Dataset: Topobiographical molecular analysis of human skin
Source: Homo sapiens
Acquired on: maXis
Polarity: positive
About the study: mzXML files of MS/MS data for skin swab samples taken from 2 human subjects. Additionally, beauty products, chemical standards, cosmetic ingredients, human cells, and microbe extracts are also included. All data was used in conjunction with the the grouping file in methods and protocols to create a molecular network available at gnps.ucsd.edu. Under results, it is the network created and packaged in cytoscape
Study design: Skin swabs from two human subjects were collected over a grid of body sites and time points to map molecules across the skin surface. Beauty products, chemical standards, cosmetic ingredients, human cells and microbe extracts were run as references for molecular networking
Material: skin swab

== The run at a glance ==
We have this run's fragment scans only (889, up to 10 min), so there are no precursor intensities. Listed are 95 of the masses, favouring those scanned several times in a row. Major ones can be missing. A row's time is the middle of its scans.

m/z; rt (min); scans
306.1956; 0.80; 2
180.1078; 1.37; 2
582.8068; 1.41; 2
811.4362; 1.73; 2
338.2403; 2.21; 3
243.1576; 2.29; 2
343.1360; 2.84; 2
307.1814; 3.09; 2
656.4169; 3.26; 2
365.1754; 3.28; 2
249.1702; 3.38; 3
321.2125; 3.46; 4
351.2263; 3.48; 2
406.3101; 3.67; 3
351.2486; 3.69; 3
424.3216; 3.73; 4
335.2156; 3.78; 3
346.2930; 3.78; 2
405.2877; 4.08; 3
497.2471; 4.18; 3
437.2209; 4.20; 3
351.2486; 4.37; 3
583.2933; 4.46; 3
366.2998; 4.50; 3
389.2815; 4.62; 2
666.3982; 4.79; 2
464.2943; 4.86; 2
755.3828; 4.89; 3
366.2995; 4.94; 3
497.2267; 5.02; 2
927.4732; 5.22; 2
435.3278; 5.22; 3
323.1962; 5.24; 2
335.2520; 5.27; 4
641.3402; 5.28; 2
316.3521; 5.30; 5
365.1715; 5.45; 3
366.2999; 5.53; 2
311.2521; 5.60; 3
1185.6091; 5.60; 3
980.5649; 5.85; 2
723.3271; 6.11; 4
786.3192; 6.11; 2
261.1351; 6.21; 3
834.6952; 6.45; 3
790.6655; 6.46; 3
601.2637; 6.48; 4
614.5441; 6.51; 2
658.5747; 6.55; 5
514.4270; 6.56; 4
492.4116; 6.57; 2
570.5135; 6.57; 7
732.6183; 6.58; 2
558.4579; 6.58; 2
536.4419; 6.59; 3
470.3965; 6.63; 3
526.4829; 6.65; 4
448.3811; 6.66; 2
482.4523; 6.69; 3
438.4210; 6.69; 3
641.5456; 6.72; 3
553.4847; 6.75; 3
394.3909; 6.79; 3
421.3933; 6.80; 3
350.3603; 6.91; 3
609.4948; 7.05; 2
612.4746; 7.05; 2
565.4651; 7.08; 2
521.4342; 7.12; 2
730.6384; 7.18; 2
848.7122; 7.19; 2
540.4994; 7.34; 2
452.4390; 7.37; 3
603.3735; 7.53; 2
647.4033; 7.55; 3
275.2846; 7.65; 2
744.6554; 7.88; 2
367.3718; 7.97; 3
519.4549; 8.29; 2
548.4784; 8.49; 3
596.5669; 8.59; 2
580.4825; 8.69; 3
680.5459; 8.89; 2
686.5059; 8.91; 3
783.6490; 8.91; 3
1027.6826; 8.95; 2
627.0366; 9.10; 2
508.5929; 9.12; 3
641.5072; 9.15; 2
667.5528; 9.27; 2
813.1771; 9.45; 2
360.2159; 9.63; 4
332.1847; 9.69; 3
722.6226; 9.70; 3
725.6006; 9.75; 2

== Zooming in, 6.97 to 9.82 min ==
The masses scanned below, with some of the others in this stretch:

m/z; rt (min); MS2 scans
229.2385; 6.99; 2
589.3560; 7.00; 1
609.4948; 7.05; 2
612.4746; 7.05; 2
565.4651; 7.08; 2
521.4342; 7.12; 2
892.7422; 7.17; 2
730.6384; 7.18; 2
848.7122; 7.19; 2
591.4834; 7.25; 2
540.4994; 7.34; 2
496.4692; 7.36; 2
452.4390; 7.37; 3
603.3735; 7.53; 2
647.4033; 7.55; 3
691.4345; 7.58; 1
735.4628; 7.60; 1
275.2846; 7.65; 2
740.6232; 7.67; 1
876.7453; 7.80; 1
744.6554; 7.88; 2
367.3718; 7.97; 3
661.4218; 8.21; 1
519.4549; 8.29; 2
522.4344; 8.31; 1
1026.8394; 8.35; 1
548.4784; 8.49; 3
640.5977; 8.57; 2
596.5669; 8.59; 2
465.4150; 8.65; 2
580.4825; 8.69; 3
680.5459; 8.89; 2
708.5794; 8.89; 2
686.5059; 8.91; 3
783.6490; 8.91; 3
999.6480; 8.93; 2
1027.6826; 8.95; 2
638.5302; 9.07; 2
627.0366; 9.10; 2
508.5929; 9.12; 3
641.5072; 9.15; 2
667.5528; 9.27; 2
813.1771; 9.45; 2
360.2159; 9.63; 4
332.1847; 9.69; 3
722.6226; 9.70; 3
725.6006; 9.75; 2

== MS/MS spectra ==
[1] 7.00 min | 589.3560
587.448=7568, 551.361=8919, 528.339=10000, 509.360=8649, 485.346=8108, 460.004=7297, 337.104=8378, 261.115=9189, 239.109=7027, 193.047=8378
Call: Ion formula probably C27H57O11S+. This ion alone may not settle the call.

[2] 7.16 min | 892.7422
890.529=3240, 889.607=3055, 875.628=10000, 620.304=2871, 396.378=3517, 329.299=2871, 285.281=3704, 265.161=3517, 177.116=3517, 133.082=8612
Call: Ion formula probably C57H98NO6+.

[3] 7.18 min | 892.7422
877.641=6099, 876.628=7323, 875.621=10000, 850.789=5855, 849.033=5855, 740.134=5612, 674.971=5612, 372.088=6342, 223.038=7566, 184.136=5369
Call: Ion formula probably C57H98NO6+. This scan alone may not settle the call.

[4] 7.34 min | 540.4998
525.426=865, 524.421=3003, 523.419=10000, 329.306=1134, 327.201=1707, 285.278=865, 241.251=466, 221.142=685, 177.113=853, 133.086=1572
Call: Ion formula probably C33H66NO4+. Much of the strong signal is not assigned to this ion.

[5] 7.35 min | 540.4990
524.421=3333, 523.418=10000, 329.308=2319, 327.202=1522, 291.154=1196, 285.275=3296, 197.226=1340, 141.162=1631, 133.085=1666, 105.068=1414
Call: Ion formula probably C33H66NO4+.

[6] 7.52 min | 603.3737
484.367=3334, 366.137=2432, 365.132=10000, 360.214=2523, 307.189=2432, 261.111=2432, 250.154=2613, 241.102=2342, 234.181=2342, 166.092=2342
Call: Ion formula probably C28H59O11S+. This ion alone may not settle the call.

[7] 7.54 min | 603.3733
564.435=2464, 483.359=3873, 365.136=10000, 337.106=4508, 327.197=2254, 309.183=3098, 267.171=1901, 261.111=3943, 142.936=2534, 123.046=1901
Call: Ion formula probably C28H59O11S+. This ion alone may not settle the call.

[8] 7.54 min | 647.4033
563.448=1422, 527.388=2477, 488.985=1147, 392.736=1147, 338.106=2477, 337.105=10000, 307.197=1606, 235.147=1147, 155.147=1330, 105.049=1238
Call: Ion formula probably C30H63O12S+. This ion alone may not settle the call.

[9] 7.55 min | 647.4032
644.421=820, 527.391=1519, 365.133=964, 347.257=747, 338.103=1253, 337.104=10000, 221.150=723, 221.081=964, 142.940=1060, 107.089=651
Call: Ion formula probably C30H63O12S+. This ion alone may not settle the call.

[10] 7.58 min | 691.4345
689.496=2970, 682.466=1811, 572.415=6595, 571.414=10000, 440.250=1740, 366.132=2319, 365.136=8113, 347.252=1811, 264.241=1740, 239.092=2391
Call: Ion formula probably C34H68KO11+. This ion alone may not settle the call.

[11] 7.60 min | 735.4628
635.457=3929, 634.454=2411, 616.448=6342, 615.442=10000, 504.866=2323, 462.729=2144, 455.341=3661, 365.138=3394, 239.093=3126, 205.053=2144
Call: Ion formula probably C36H72KO12+. This ion alone may not settle the call.

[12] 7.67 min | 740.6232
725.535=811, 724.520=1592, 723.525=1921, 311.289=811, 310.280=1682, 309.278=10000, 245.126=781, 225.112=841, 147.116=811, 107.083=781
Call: Ion formula probably C47H82NO5+.
Assigned peaks:
311.289: C20H39O2+
309.278: C20H37O2+
225.112: C12H17O4+
147.116: C11H15+

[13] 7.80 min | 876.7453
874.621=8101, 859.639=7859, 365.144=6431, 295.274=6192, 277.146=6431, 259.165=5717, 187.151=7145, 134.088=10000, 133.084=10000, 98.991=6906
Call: Ion formula probably C57H98NO5+.

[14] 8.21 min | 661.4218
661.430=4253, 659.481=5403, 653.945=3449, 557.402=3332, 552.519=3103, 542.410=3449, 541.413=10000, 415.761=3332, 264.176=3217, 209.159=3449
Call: Ion formula probably C31H65O12S+. This ion alone may not settle the call.

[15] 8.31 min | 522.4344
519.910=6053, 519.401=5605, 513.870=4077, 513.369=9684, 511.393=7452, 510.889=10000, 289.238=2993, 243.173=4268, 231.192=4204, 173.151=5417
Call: Ion formula C28H60NO7+; adduct and structure open. This scan alone may not settle the call.

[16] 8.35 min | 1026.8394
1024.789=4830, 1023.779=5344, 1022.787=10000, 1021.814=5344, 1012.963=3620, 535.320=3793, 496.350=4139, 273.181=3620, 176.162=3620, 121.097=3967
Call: Ion formula probably C67H112NO6+. This scan alone may not settle the call.

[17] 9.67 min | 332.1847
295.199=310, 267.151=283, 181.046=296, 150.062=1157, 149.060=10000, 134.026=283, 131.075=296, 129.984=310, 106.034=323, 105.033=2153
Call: Ion formula probably C19H26NO4+. This scan alone may not settle the call.
Assigned peaks:
149.060: C9H9O2+
105.033: C7H5O+

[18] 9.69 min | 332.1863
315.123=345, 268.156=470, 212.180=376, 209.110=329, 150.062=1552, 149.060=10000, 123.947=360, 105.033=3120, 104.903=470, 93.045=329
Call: Ion formula probably C19H26NO4+. This scan alone may not settle the call.
Assigned peaks:
149.060: C9H9O2+
105.033: C7H5O+

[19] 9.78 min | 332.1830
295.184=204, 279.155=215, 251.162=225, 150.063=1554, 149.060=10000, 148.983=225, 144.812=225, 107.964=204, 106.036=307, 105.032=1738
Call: Ion formula probably C19H26NO4+. This scan alone may not settle the call.
Assigned peaks:
149.060: C9H9O2+
105.032: C7H5O+

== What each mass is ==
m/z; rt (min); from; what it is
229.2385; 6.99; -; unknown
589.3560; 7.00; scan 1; tentatively C27H57O11S+
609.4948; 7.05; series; likely a PEG-type polymer or detergent, one of a series with steps of C2H4O
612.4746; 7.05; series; likely a PEG-type polymer or detergent, one of a series with steps of C2H4O
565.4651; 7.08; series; likely a PEG-type polymer or detergent, one of a series with steps of C2H4O
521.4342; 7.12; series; likely a PEG-type polymer or detergent, one of a series with steps of C2H4O
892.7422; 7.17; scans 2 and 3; tentatively C57H98NO6+
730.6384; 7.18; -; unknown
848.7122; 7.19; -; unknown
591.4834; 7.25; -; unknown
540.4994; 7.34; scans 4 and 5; tentatively C33H66NO4+ (the spectrum may be mixed)
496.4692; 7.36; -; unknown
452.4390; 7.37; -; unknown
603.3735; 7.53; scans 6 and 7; tentatively C28H59O11S+
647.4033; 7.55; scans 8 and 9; tentatively C30H63O12S+
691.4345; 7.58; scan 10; tentatively C34H68KO11+
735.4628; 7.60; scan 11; tentatively C36H72KO12+
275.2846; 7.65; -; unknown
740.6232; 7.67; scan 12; tentatively C47H82NO5+
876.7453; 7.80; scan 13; tentatively C57H98NO5+
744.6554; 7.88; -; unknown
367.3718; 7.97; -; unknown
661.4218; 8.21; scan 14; tentatively C31H65O12S+
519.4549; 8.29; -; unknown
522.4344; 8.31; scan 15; probably C28H60NO7+
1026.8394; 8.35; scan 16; tentatively C67H112NO6+
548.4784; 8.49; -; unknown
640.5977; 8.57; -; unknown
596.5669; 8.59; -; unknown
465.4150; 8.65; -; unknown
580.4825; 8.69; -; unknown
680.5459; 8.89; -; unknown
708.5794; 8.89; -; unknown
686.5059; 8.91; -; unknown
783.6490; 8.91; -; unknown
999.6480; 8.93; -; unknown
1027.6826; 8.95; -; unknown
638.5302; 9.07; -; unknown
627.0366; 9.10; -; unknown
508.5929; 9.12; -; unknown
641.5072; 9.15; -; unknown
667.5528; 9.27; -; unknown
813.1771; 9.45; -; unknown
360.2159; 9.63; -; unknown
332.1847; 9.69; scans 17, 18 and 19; tentatively C19H26NO4+
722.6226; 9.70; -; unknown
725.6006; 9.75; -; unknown